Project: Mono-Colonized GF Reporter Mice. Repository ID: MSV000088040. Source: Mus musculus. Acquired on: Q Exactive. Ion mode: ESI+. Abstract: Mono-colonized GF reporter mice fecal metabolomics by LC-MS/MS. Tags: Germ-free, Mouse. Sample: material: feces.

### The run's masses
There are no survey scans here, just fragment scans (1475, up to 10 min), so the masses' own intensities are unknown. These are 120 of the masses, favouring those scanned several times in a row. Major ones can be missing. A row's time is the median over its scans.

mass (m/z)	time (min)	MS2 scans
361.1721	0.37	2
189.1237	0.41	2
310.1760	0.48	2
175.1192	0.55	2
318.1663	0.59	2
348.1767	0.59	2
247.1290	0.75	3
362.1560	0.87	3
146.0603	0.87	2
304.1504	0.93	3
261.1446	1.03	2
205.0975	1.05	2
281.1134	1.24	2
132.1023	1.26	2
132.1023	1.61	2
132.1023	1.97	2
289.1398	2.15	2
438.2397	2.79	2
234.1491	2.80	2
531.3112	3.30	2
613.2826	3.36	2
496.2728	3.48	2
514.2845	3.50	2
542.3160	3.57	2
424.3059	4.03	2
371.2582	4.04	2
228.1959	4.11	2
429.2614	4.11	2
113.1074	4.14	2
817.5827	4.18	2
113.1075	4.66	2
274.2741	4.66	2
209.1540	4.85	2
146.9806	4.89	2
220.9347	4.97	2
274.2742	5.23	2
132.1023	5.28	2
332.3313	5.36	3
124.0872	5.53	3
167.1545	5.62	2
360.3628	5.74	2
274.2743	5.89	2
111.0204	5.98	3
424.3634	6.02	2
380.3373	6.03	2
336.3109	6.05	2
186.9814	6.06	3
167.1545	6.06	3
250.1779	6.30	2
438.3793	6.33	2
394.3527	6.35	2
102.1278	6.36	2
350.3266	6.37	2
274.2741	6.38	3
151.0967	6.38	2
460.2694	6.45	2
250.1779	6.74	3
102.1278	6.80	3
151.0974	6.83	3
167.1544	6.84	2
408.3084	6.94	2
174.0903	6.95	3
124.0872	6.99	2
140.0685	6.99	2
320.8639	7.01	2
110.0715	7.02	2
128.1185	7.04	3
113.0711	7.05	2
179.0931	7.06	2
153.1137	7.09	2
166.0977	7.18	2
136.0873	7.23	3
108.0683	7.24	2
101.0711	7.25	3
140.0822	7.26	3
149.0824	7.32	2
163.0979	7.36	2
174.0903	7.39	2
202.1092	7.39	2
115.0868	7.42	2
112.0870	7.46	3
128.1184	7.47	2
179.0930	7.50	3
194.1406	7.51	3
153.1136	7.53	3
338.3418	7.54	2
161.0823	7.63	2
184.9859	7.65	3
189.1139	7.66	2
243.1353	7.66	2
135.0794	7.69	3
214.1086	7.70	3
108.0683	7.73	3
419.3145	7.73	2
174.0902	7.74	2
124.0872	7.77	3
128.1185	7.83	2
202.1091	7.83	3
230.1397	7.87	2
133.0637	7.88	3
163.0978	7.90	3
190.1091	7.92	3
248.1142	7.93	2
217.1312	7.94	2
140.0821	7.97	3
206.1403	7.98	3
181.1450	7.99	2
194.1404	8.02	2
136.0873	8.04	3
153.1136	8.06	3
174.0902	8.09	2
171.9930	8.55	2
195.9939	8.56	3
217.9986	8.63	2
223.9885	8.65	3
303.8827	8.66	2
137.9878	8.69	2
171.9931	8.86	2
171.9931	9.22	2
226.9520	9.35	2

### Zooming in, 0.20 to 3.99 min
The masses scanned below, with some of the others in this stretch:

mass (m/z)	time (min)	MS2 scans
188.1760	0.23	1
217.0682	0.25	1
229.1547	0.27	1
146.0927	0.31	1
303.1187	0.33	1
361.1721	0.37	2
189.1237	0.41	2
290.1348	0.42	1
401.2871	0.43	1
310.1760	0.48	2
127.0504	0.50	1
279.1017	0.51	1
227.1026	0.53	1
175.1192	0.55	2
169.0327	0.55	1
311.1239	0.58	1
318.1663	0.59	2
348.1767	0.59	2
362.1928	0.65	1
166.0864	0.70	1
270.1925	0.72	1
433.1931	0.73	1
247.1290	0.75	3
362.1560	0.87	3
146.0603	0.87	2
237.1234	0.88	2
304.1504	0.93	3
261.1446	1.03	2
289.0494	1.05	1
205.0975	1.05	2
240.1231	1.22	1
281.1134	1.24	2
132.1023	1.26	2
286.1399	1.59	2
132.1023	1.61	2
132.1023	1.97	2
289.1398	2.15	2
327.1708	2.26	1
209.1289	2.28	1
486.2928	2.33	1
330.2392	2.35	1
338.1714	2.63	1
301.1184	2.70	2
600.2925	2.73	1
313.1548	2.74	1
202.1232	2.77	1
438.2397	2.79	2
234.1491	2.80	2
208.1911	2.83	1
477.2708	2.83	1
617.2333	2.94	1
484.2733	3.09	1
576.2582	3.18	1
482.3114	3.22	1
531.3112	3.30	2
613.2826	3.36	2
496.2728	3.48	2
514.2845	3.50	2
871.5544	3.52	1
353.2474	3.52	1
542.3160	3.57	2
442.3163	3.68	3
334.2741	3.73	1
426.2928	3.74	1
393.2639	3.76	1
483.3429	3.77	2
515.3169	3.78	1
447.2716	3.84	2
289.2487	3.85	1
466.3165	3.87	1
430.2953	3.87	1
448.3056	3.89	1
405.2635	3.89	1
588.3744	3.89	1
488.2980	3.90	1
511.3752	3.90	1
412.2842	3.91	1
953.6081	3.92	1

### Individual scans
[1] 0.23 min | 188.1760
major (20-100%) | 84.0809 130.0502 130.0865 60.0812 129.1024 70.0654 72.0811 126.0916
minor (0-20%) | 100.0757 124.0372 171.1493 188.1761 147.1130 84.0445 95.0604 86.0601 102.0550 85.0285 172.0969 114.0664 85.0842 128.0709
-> The ion is C9H22N3O+.
Candidates, with the chance of each: N1-Acetylspermidine, CC(=O)NCCCNCCCCN as [M+H]+: 0.15; C[N+](C)(C)CC(=O)NCCCCN as [M]+ (in silico): 0.11; other: 0.74
Peak formulas, by exact mass: m/z 60.0812 C3H10N+ (loss of C6H12N2O); m/z 70.0654 C4H8N+ (loss of C5H14N2O); m/z 72.0811 C4H10N+ (loss of C5H12N2O); m/z 84.0445 C4H6NO+; m/z 84.0809 C5H10N+ (loss of C4H12N2O); m/z 86.0601 C4H8NO+ (loss of C5H14N2); m/z 95.0604 C5H7N2+; m/z 100.0757 C5H10NO+ (loss of C4H12N2); m/z 129.1024 C6H13N2O+ (loss of C3H9N); m/z 171.1493 C9H19N2O+ (loss of NH3); m/z 188.1761 precursor

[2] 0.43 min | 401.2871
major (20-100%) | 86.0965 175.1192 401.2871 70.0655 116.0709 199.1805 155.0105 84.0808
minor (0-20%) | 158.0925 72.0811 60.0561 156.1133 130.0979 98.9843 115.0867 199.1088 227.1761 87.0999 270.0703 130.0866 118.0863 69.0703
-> Level 3: C18H36N6O4 | [M+H]+ | leucylisoleucylarginine or isomer | C(CCC(NC(=O)C(NC(=O)C(N)CC(C)C)C(C)CC)C(=O)O)N=C(N)N The spectrum does not separate it from leucylleucylarginine (CC(C)CC(N)C(=O)NC(CC(C)C)C(=O)NC(CCCN=C(N)N)C(=O)O). Compound class: Organic Polymers / Polypeptides.
Peak formulas, by exact mass: m/z 69.0703 C5H9+; m/z 70.0655 C4H8N+; m/z 72.0811 C4H10N+; m/z 84.0808 C5H10N+; m/z 86.0965 C5H12N+; m/z 115.0867 C5H11N2O+; m/z 116.0709 C5H10NO2+; m/z 130.0866 C6H12NO2+; m/z 130.0979 C5H12N3O+; m/z 156.1133 C7H14N3O+; m/z 158.0925 C6H12N3O2+; m/z 175.1192 C6H15N4O2+; m/z 199.1805 C11H23N2O+; m/z 227.1761 C12H23N2O2+ (loss of C6H14N4O2); m/z 401.2871 precursor

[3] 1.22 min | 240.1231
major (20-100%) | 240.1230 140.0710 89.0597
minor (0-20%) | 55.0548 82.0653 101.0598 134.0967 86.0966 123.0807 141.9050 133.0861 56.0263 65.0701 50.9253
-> The ion is C12H18NO4+.
Peak formulas, by exact mass: m/z 55.0548 C4H7+ (loss of C8H11NO4); m/z 82.0653 C5H8N+ (loss of C7H10O4); m/z 86.0966 C5H12N+ (loss of C7H6O4); m/z 89.0597 C4H9O2+ (loss of C8H9NO2); m/z 101.0598 C5H9O2+ (loss of C7H9NO2); m/z 123.0807 C8H11O+ (loss of C4H7NO3); m/z 133.0861 C6H13O3+ (loss of C6H5NO); m/z 134.0967 C9H12N+ (loss of C3H6O4); m/z 140.0710 C7H10NO2+ (loss of C5H8O2); m/z 240.1230 precursor

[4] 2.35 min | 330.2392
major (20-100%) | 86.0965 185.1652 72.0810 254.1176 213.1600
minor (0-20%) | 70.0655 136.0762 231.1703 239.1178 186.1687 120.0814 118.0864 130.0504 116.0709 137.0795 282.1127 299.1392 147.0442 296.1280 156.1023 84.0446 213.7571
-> C16H32N3O4+; most likely C16H31N3O4 as [M+H]+. No structure assigned.
Peak formulas, by exact mass: m/z 70.0655 C4H8N+; m/z 72.0810 C4H10N+; m/z 84.0446 C4H6NO+; m/z 86.0965 C5H12N+; m/z 116.0709 C5H10NO2+; m/z 118.0864 C5H12NO2+; m/z 120.0814 C8H10N+; m/z 130.0504 C5H8NO3+; m/z 136.0762 C8H10NO+; m/z 147.0442 C9H7O2+; m/z 156.1023 C8H14NO2+ (loss of C8H18N2O2); m/z 185.1652 C10H21N2O+ (loss of C6H11NO3); m/z 213.1600 C11H21N2O2+ (loss of C5H11NO2); m/z 231.1703 C11H23N2O3+ (loss of C5H9NO)

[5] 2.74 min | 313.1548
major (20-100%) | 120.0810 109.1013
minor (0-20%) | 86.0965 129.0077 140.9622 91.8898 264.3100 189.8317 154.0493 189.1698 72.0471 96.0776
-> C18H21N2O3+; most likely C18H20N2O3 as [M+H]+. No structure assigned.
Candidates for C18H20N2O3 [M+H]+, with the chance of each: Phe-Phe, NC(Cc1ccccc1)C(=O)NC(Cc1ccccc1)C(=O)O: 0.17; other: 0.83
Peak formulas, by exact mass: m/z 86.0965 C5H12N+; m/z 109.1013 C8H13+; m/z 120.0810 C8H10N+ (loss of C10H11NO3); m/z 154.0493 C7H8NO3+ (loss of C11H13N)

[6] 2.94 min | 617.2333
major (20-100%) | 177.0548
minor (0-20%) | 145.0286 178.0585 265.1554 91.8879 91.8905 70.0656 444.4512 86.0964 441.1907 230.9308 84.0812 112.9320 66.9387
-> C30H37N2O12+; most likely C30H36N2O12 as [M+H]+. No structure assigned.
Candidates for C30H36N2O12 [M+H]+, with the chance of each: COc1cc(C=CC(=O)NCCCCNC(=O)C=Cc2ccc(OC3OC(C(=O)O)C(O)C(O)C3O)c(OC)c2)ccc1O (in silico): 0.20; other: 0.80
Peak formulas, by exact mass: m/z 70.0656 C4H8N+; m/z 145.0286 C9H5O2+; m/z 177.0548 C10H9O3+; m/z 265.1554 C14H21N2O3+

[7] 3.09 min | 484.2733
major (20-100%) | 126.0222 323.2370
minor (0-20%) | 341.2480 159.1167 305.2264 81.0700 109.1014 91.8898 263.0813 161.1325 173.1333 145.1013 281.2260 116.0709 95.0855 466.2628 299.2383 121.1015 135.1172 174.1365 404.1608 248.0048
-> The ion is C25H42NO6S+. Likely class: Steroids and steroid derivatives.
Candidates, with the chance of each: CC(CC(=O)NCCS(=O)(=O)O)C1CCC2C3C(O)CC4CC(=O)CCC4(C)C3CCC12C as [M+H]+ (in silico): 0.09; CC(CC(=O)NCCS(=O)(=O)O)C1CCC2C3C(O)C(O)C4CC(O)CCC4(C)C3CCC12C as [M+H-H2O]+ (in silico): 0.03; other: 0.88
Peak formulas, by exact mass: m/z 81.0700 C6H9+; m/z 95.0855 C7H11+; m/z 109.1014 C8H13+; m/z 116.0709 C5H10NO2+; m/z 121.1015 C9H13+; m/z 126.0222 C2H8NO3S+; m/z 135.1172 C10H15+; m/z 145.1013 C11H13+; m/z 159.1167 C12H15+; m/z 161.1325 C12H17+; m/z 173.1333 C13H17+; m/z 281.2260 C21H29+; m/z 299.2383 C21H31O+ (loss of C4H11NO5S); m/z 305.2264 C23H29+; m/z 323.2370 C23H31O+; m/z 341.2480 C23H33O2+; m/z 466.2628 C25H40NO5S+ (loss of H2O)

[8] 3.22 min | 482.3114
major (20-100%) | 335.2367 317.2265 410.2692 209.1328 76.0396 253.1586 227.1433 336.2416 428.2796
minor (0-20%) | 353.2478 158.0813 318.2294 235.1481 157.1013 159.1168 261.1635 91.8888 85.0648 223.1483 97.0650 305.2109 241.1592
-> C26H44NO7+; most likely C26H43NO7 as [M+H]+. No structure assigned. Likely class: Steroids and steroid derivatives. A better scan would help confirm this.
Candidates for C26H43NO7 [M+H]+, with the chance of each: CC(CCC(=O)NCC(=O)O)C1CCC2C3C(O)CC4C(O)C(O)CCC4(C)C3CC(O)C12C: 0.05; CC(CCC(=O)NCC(=O)O)C1CCC2C3C(O)C(O)C4CC(O)CCC4(C)C3CC(O)C12C (in silico): 0.04; CC(CCC(=O)NCC(=O)O)C1CCC2C3C(O)CC4CC(O)CC(O)C4(C)C3CC(O)C12C (in silico): 0.03; other: 0.88
Peak formulas, by exact mass: m/z 76.0396 C2H6NO2+; m/z 85.0648 C5H9O+; m/z 97.0650 C6H9O+; m/z 157.1013 C12H13+; m/z 158.0813 C7H12NO3+; m/z 159.1168 C12H15+; m/z 209.1328 C16H17+; m/z 223.1483 C17H19+; m/z 227.1433 C16H19O+; m/z 235.1481 C18H19+; m/z 241.1592 C17H21O+; m/z 253.1586 C18H21O+; m/z 261.1635 C20H21+; m/z 305.2109 C19H29O3+ (loss of C7H15NO4); m/z 317.2265 C24H29+; m/z 335.2367 C24H31O+; m/z 353.2478 C24H33O2+; m/z 410.2692 C26H36NO3+; m/z 428.2796 C26H38NO4+ (loss of 3 H2O)

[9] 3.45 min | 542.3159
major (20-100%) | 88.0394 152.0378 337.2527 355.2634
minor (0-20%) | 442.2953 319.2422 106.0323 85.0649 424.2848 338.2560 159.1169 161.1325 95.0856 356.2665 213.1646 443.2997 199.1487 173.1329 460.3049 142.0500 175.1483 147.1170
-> C28H48NO7S+; most likely C28H47NO7S as [M+H]+. No structure assigned. Likely class: Steroids and steroid derivatives.
Peak formulas, by exact mass: m/z 85.0649 C5H9O+; m/z 88.0394 C3H6NO2+; m/z 95.0856 C7H11+; m/z 106.0323 C3H8NOS+; m/z 142.0500 C6H8NO3+; m/z 152.0378 C4H10NO3S+; m/z 159.1169 C12H15+; m/z 161.1325 C12H17+; m/z 173.1329 C13H17+; m/z 199.1487 C15H19+; m/z 213.1646 C16H21+; m/z 355.2634 C24H35O2+; m/z 424.2848 C27H38NO3+; m/z 442.2953 C27H40NO4+; m/z 460.3049 C27H42NO5+

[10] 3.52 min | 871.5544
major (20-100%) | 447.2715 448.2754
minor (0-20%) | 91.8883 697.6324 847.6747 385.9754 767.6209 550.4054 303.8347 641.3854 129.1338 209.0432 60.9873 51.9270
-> Ion formula probably C48H80NaO12+.
Peak formulas, by exact mass: m/z 209.0432 C8H10NaO5+; m/z 447.2715 C24H40NaO6+

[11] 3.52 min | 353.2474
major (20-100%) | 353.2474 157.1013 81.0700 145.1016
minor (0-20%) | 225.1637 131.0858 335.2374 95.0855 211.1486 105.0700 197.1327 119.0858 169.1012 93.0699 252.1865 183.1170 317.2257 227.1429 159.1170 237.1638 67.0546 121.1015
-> The ion is C24H33O2+.
Peak formulas, by exact mass: m/z 67.0546 C5H7+; m/z 81.0700 C6H9+; m/z 93.0699 C7H9+; m/z 95.0855 C7H11+; m/z 105.0700 C8H9+; m/z 119.0858 C9H11+; m/z 121.1015 C9H13+; m/z 131.0858 C10H11+; m/z 145.1016 C11H13+; m/z 157.1013 C12H13+ (loss of C12H20O2); m/z 159.1170 C12H15+ (loss of C12H18O2); m/z 169.1012 C13H13+ (loss of C11H20O2); m/z 183.1170 C14H15+ (loss of C10H18O2); m/z 197.1327 C15H17+ (loss of C9H16O2); m/z 211.1486 C16H19+ (loss of C8H14O2); m/z 225.1637 C17H21+ (loss of C7H12O2); m/z 227.1429 C16H19O+ (loss of C8H14O); m/z 237.1638 C18H21+ (loss of C6H12O2); m/z 317.2257 C24H29+ (loss of 2 H2O); m/z 335.2374 C24H31O+ (loss of H2O); m/z 353.2474 precursor

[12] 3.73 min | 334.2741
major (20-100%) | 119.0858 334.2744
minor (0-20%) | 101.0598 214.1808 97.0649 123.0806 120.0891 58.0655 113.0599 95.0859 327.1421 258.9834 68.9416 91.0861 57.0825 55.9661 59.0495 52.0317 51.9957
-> C21H36NO2+; most likely C21H36NO2 as [M]+. No structure assigned. Likely class: Benzene and substituted derivatives.
Candidates for C21H36NO2 [M]+, with the chance of each: CCc1ccc(C[N+](C)(C)CCCCCCCCCC(=O)O)cc1 (in silico): 0.13; other: 0.87
Peak formulas, by exact mass: m/z 58.0655 C3H8N+; m/z 59.0495 C3H7O+; m/z 95.0859 C7H11+; m/z 97.0649 C6H9O+; m/z 101.0598 C5H9O2+; m/z 113.0599 C6H9O2+; m/z 119.0858 C9H11+; m/z 123.0806 C8H11O+; m/z 214.1808 C12H24NO2+ (loss of C9H12); m/z 334.2744 precursor

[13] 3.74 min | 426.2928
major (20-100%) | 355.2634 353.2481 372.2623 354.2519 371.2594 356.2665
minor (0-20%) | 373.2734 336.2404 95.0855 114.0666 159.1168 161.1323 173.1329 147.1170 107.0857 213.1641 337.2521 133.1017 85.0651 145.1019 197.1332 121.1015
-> Ion formula probably C24H41O6+. The selected precursor is its M+1 isotope peak.

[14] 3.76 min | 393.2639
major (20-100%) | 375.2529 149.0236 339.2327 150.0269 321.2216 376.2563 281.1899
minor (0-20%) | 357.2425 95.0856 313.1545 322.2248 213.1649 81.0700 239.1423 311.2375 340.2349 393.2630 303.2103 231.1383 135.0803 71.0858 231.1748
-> The ion is C23H37O5+.
Peak formulas, by exact mass: m/z 71.0858 C5H11+; m/z 81.0700 C6H9+; m/z 95.0856 C7H11+; m/z 135.0803 C9H11O+; m/z 149.0236 C8H5O3+; m/z 213.1649 C16H21+ (loss of C7H16O5); m/z 231.1383 C15H19O2+ (loss of C8H18O3); m/z 231.1748 C16H23O+ (loss of C7H14O4); m/z 281.1899 C20H25O+; m/z 303.2103 C23H27+; m/z 311.2375 C22H31O+; m/z 321.2216 C23H29O+; m/z 339.2327 C23H31O2+ (loss of 3 H2O); m/z 357.2425 C23H33O3+ (loss of 2 H2O); m/z 375.2529 C23H35O4+ (loss of H2O); m/z 393.2630 precursor

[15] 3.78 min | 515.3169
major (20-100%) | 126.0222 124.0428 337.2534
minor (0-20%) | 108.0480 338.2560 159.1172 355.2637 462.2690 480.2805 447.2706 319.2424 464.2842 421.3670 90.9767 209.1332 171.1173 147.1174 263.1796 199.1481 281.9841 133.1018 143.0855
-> Ion formula probably C26H47N2O6S+. Likely class: Steroids and steroid derivatives.
Peak formulas, by exact mass: m/z 108.0480 C3H10NOS+; m/z 124.0428 C3H10NO2S+; m/z 126.0222 C2H8NO3S+; m/z 133.1018 C10H13+; m/z 143.0855 C11H11+; m/z 147.1174 C11H15+; m/z 159.1172 C12H15+; m/z 171.1173 C13H15+; m/z 199.1481 C15H19+; m/z 209.1332 C16H17+; m/z 338.2560 C19H34N2O3+•; m/z 355.2637 C24H35O2+; m/z 462.2690 C26H40NO4S+ (loss of 2 H2O + NH3)

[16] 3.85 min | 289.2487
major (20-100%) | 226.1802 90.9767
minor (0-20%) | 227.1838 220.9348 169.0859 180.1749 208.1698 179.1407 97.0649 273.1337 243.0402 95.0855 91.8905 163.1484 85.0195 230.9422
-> Ion formula probably C15H33N2O3+. Possibly formed in the source.
Peak formulas, by exact mass: m/z 95.0855 C7H11+; m/z 97.0649 C6H9O+; m/z 163.1484 C12H19+; m/z 180.1749 C12H22N+; m/z 208.1698 C13H22NO+; m/z 226.1802 C13H24NO2+

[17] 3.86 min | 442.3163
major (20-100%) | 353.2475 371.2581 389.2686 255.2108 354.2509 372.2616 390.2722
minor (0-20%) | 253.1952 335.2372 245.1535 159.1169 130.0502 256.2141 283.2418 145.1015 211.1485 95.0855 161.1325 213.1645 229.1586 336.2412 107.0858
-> C24H44NO6+; most likely C24H40O6 as [M+NH4]+. No structure assigned. Likely class: Steroids and steroid derivatives.
Candidates for C24H40O6 [M+NH4]+, with the chance of each: 1b,3a,7b-Trihydroxy-5b-cholanoic acid, CC12CCC3C(C(O)CC4CC(O)CC(O)C43C)C1CCC2C(O)CCCC(=O)O: 0.05; CC(CC(O)C(=O)O)C1CC(O)C2C3C(O)CC4CC(O)CCC4(C)C3CCC12C: 0.04; CC(C(O)CC(=O)O)C1CCC2C3C(O)CC4CC(O)CCC4(C)C3CC(O)C12C: 0.03; other: 0.88
Peak formulas, by exact mass: m/z 95.0855 C7H11+; m/z 107.0858 C8H11+; m/z 145.1015 C11H13+; m/z 159.1169 C12H15+; m/z 161.1325 C12H17+; m/z 211.1485 C16H19+; m/z 213.1645 C16H21+; m/z 229.1586 C16H21O+; m/z 283.2418 C21H31+; m/z 353.2475 C24H33O2+; m/z 371.2581 C24H35O3+; m/z 389.2686 C24H37O4+ (loss of 2 H2O + NH3)

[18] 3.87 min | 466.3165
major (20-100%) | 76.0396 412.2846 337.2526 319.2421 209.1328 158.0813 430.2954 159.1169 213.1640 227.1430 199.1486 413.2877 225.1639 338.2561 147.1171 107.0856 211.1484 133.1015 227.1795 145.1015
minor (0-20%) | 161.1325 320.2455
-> [M+H]+, C26H43NO6, C1CC2C3C(O)CC4CC(O)CCC4(C)C3CC(O)C2(C)C1C(C)CCC(O)=NCC(=O)O, glycocholic acid [level 2]. Compound class: Lipids and lipid-like molecules > Steroids and steroid derivatives.
Peak formulas, by exact mass: m/z 76.0396 C2H6NO2+; m/z 107.0856 C8H11+; m/z 133.1015 C10H13+; m/z 145.1015 C11H13+; m/z 147.1171 C11H15+; m/z 158.0813 C7H12NO3+ from *C(C)CCC(O)=NCC(=O)O; m/z 159.1169 C12H15+; m/z 161.1325 C12H17+; m/z 199.1486 C15H19+; m/z 209.1328 C16H17+; m/z 211.1484 C16H19+; m/z 213.1640 C16H21+; m/z 225.1639 C17H21+; m/z 227.1430 C16H19O+; m/z 227.1795 C17H23+; m/z 319.2421 C24H31+; m/z 337.2526 C24H33O+; m/z 412.2846 C26H38NO3+ (loss of 3 H2O); m/z 430.2954 C26H40NO4+ (loss of 2 H2O)

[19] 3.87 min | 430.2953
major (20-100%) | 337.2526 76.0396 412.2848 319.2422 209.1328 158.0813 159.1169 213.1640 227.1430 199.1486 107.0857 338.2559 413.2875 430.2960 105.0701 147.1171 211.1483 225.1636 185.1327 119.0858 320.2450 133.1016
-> Elutes with scan 18, and together they fit one molecule, C26H43NO6, as [M+H]+ there and [M+H-2H2O]+ here. The ion is then C26H40NO4+.
Peak formulas, by exact mass: m/z 76.0396 C2H6NO2+; m/z 105.0701 C8H9+; m/z 107.0857 C8H11+; m/z 119.0858 C9H11+; m/z 133.1016 C10H13+; m/z 147.1171 C11H15+; m/z 158.0813 C7H12NO3+; m/z 159.1169 C12H15+; m/z 185.1327 C14H17+; m/z 199.1486 C15H19+; m/z 209.1328 C16H17+; m/z 211.1483 C16H19+; m/z 213.1640 C16H21+; m/z 225.1636 C17H21+; m/z 227.1430 C16H19O+; m/z 319.2422 C24H31+; m/z 337.2526 C24H33O+ (loss of C2H7NO3); m/z 412.2848 C26H38NO3+ (loss of H2O); m/z 430.2960 precursor

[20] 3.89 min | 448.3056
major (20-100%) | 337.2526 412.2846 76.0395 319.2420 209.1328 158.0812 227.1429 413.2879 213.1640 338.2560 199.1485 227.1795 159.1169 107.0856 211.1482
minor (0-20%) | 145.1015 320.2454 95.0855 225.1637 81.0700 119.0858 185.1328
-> Appears at about the same time as scan 18, and together they fit one molecule, C26H43NO6, as [M+H]+ there and [M+H-H2O]+ here. [M+H-H2O]+ of glycocholic acid (C26H43NO6); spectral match. CC(CCC(O)=NCC(=O)O)C1CCC2C3C(O)CC4CC(O)CCC4(C)C3CC(O)C12C. Class: Steroids and steroid derivatives.
Peak formulas, by exact mass: m/z 76.0395 C2H6NO2+; m/z 81.0700 C6H9+; m/z 95.0855 C7H11+; m/z 107.0856 C8H11+; m/z 119.0858 C9H11+; m/z 145.1015 C11H13+; m/z 158.0812 C7H12NO3+ from *C(C)CCC(O)=NCC(=O)O; m/z 159.1169 C12H15+; m/z 185.1328 C14H17+; m/z 199.1485 C15H19+; m/z 209.1328 C16H17+; m/z 211.1482 C16H19+; m/z 213.1640 C16H21+; m/z 225.1637 C17H21+; m/z 227.1429 C16H19O+; m/z 227.1795 C17H23+; m/z 319.2420 C24H31+; m/z 337.2526 C24H33O+; m/z 412.2846 C26H38NO3+ (loss of 2 H2O)

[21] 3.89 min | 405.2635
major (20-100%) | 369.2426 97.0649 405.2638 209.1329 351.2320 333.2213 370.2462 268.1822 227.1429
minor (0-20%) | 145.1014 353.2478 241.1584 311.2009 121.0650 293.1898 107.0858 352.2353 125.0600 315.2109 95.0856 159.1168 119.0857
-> [M+H]+ of C24H36O5; a weak lead is 7alpha,12alpha-dihydroxy-3-oxochol-4-en-24-oate, CC(CCC(=O)O)C1CCC2C3C(O)CC4=CC(=O)CCC4(C)C3CC(O)C12C or something close to it. Likely class: Steroids and steroid derivatives.
Candidates for C24H36O5 [M+H]+, with the chance of each: 7alpha,12alpha-dihydroxy-3-oxochol-4-en-24-oate, CC(CCC(=O)O)C1CCC2C3C(O)CC4=CC(=O)CCC4(C)C3CC(O)C12C: 0.36; 3alpha,12alpha-Dihydroxy-6-oxo-5beta-chol-7-en-24-oic Acid, CC(CCC(=O)O)C1CCC2C3=CC(=O)C4CC(O)CCC4(C)C3CC(O)C21C: 0.12; other: 0.52
Peak formulas, by exact mass: m/z 95.0856 C7H11+; m/z 97.0649 C6H9O+; m/z 107.0858 C8H11+; m/z 119.0857 C9H11+; m/z 121.0650 C8H9O+; m/z 125.0600 C7H9O2+; m/z 145.1014 C11H13+; m/z 159.1168 C12H15+; m/z 209.1329 C16H17+; m/z 227.1429 C16H19O+ (loss of C8H18O4); m/z 241.1584 C17H21O+ (loss of C7H16O4); m/z 268.1822 C19H24O+•; m/z 293.1898 C21H25O+; m/z 311.2009 C21H27O2+; m/z 315.2109 C24H27+; m/z 333.2213 C24H29O+; m/z 351.2320 C24H31O2+ (loss of 3 H2O); m/z 369.2426 C24H33O3+ (loss of 2 H2O); m/z 405.2638 precursor

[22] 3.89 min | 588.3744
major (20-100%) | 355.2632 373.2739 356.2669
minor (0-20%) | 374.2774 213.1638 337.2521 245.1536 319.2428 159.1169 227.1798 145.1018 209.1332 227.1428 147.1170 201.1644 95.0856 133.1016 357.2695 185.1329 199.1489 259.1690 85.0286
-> C30H54NO10+; most likely C30H50O10 as [M+NH4]+. No structure assigned. Much of the strong signal is not assigned to this ion.

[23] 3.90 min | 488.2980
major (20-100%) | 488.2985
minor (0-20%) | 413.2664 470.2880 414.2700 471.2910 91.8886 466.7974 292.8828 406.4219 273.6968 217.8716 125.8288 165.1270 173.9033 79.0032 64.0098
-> Comes out with scan 18, and the two masses fit one molecule, C26H43NO6, as [M+H]+ there and [M+Na]+ here. [M+Na]+ of C26H43NO6; a weak lead is glycocholic acid, CC(CCC(=O)NCC(=O)O)C1CCC2C3C(O)CC4CC(O)CCC4(C)C3CC(O)C12C or something close to it. Likely class: Steroids and steroid derivatives. A better scan would help confirm this.
Candidates for C26H43NO6 [M+Na]+, with the chance of each: glycocholic acid, CC(CCC(=O)NCC(=O)O)C1CCC2C3C(O)CC4CC(O)CCC4(C)C3CC(O)C12C: 0.21; CC(CCC(=O)NCC(=O)O)C1CCC2C3CC(O)C4CC(O)CCC4(C)C3CC(O)C12C: 0.04; CC(CCC(=O)O)C1CCC2C3C(O)CC4CC(OC(=O)CN)CCC4(C)C3CC(O)C12C: 0.04; glycohyocholic acid, CC(CCC(=O)NCC(=O)O)C1CCC2C3C(O)C(O)C4CC(O)CCC4(C)C3CCC12C: 0.03; other: 0.68
Peak formulas, by exact mass: m/z 165.1270 C11H17O+; m/z 413.2664 C24H38NaO4+ (loss of C2H5NO2); m/z 470.2880 C26H41NNaO5+ (loss of H2O); m/z 488.2985 precursor

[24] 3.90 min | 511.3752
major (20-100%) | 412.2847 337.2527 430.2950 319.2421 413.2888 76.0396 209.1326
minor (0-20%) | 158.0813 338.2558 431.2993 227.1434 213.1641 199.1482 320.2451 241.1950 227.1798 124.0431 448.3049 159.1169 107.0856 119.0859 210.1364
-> C28H51N2O6+; most likely C28H47NO6 as [M+NH4]+. No structure assigned. Likely class: Steroids and steroid derivatives.
Peak formulas, by exact mass: m/z 76.0396 C2H6NO2+; m/z 107.0856 C8H11+; m/z 119.0859 C9H11+; m/z 158.0813 C7H12NO3+; m/z 159.1169 C12H15+; m/z 199.1482 C15H19+; m/z 209.1326 C16H17+; m/z 213.1641 C16H21+; m/z 227.1434 C16H19O+; m/z 227.1798 C17H23+; m/z 241.1950 C18H25+; m/z 412.2847 C26H38NO3+; m/z 430.2950 C26H40NO4+; m/z 448.3049 C26H42NO5+

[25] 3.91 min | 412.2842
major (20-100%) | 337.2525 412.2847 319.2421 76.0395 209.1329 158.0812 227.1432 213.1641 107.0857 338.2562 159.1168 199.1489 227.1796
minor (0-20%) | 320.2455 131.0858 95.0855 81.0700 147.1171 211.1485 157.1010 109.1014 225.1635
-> C26H38NO3+; most likely C26H41NO5 as [M+H-2H2O]+. No structure assigned. Likely class: Steroids and steroid derivatives.
Peak formulas, by exact mass: m/z 76.0395 C2H6NO2+; m/z 81.0700 C6H9+; m/z 95.0855 C7H11+; m/z 107.0857 C8H11+; m/z 109.1014 C8H13+; m/z 131.0858 C10H11+; m/z 147.1171 C11H15+; m/z 157.1010 C12H13+; m/z 158.0812 C7H12NO3+; m/z 159.1168 C12H15+; m/z 199.1489 C15H19+; m/z 209.1329 C16H17+; m/z 211.1485 C16H19+; m/z 213.1641 C16H21+ (loss of C10H17NO3); m/z 225.1635 C17H21+ (loss of C9H17NO3); m/z 227.1432 C16H19O+ (loss of C10H19NO2); m/z 227.1796 C17H23+ (loss of C9H15NO3); m/z 319.2421 C24H31+ (loss of C2H7NO3); m/z 337.2525 C24H33O+ (loss of C2H5NO2); m/z 412.2847 precursor

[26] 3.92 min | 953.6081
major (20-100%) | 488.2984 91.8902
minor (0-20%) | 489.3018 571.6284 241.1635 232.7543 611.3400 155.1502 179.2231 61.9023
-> Appears at about the same time as scan 18, and the two masses fit one molecule, C26H43NO6, as [M+H]+ there and [2M+Na]+ here. The ion is then C52H86N2NaO12+.
Peak formulas, by exact mass: m/z 488.2984 C26H43NNaO6+; m/z 611.3400 C30H52NaO11+

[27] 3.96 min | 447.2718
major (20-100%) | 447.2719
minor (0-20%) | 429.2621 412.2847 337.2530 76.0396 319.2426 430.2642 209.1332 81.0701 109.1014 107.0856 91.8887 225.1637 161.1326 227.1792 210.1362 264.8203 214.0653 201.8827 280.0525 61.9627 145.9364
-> Ion formula probably C24H40NaO6+.

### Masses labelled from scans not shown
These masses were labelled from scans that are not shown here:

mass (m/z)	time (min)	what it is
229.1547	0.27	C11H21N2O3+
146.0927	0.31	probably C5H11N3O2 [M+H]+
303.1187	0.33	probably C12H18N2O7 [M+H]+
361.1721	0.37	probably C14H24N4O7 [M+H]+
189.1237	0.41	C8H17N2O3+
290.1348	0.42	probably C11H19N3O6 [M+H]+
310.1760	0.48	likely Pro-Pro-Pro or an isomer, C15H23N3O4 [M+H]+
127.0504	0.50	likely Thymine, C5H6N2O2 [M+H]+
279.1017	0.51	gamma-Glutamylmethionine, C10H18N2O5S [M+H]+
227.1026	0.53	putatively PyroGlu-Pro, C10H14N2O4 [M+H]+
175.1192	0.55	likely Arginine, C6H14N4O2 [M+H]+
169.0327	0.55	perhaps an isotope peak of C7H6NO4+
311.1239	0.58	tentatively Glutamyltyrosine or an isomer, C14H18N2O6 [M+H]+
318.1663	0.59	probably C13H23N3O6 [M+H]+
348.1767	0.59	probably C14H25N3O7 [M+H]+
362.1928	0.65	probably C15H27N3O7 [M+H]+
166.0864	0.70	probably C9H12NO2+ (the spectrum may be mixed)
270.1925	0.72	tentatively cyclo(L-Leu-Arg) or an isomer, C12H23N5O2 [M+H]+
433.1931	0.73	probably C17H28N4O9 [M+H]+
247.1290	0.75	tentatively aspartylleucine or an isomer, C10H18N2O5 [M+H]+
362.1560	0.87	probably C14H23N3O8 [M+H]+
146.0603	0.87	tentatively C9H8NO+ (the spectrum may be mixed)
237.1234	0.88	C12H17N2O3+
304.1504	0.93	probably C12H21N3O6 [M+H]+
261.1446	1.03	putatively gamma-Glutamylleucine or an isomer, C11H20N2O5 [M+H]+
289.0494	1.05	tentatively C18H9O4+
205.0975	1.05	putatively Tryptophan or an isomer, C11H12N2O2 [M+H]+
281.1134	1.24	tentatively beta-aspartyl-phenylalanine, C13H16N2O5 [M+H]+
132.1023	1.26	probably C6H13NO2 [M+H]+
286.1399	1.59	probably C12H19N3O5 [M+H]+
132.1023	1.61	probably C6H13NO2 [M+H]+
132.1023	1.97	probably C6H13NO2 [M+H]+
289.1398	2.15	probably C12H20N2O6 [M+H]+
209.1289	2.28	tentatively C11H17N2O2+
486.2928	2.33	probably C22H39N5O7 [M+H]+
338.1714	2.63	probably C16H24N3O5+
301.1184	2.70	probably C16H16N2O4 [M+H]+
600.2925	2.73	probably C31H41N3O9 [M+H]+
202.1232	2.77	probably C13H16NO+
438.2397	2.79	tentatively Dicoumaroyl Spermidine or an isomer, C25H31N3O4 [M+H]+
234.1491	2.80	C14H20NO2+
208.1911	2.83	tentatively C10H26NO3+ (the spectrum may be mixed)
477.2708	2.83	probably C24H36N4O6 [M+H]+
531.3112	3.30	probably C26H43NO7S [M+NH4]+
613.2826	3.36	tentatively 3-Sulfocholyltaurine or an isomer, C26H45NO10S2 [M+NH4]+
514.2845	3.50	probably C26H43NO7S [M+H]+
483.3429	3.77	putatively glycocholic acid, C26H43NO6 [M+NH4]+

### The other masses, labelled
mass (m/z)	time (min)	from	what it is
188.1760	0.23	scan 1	C9H22N3O+
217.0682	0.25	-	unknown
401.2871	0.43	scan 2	tentatively leucylisoleucylarginine or an isomer, C18H36N6O4 [M+H]+
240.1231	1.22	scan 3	C12H18NO4+
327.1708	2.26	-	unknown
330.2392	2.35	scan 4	probably C16H31N3O4 [M+H]+
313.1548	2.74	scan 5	probably C18H20N2O3 [M+H]+
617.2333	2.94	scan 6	probably C30H36N2O12 [M+H]+
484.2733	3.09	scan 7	C25H42NO6S+
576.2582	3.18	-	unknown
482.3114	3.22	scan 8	probably C26H43NO7 [M+H]+
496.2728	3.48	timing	probably [M+H-H2O]+ of the molecule that gives 514.2845 (C26H43NO7S)
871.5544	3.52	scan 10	tentatively C48H80NaO12+
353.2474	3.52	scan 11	C24H33O2+
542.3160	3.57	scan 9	probably C28H47NO7S [M+H]+
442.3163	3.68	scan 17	probably C24H40O6 [M+NH4]+
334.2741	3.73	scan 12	probably C21H36NO2 [M]+
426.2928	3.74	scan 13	perhaps an isotope peak of C24H41O6+
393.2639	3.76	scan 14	C23H37O5+
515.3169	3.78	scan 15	tentatively C26H47N2O6S+
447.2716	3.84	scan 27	tentatively C24H40NaO6+
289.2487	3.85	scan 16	tentatively C15H33N2O3+
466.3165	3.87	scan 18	putatively glycocholic acid, C26H43NO6 [M+H]+
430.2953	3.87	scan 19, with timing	probably [M+H-2H2O]+ of the molecule that gives 466.3165 (putatively glycocholic acid)
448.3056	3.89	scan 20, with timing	probably [M+H-H2O]+ of the molecule that gives 466.3165 (putatively glycocholic acid)
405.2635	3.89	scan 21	tentatively 7alpha,12alpha-dihydroxy-3-oxochol-4-en-24-oate or an isomer, C24H36O5 [M+H]+
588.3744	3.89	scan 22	probably C30H50O10 [M+NH4]+ (the spectrum may be mixed)
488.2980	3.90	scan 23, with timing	probably [M+Na]+ of the molecule that gives 466.3165 (putatively glycocholic acid)
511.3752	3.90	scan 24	probably C28H47NO6 [M+NH4]+
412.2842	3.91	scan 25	probably C26H41NO5 [M+H-2H2O]+
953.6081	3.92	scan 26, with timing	probably [2M+Na]+ of the molecule that gives 466.3165 (putatively glycocholic acid)

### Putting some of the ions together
- At 3.50 min, 2 masses probably come from one molecule, C26H43NO7S: 514.2845 [M+H]+ and 496.2728 [M+H-H2O]+.
- At 3.87 min, 5 masses probably come from one molecule, putatively glycocholic acid (C26H43NO6): 466.3165 [M+H]+, 488.2980 [M+Na]+, 448.3056 [M+H-H2O]+, 430.2953 [M+H-2H2O]+ and 953.6081 [2M+Na]+.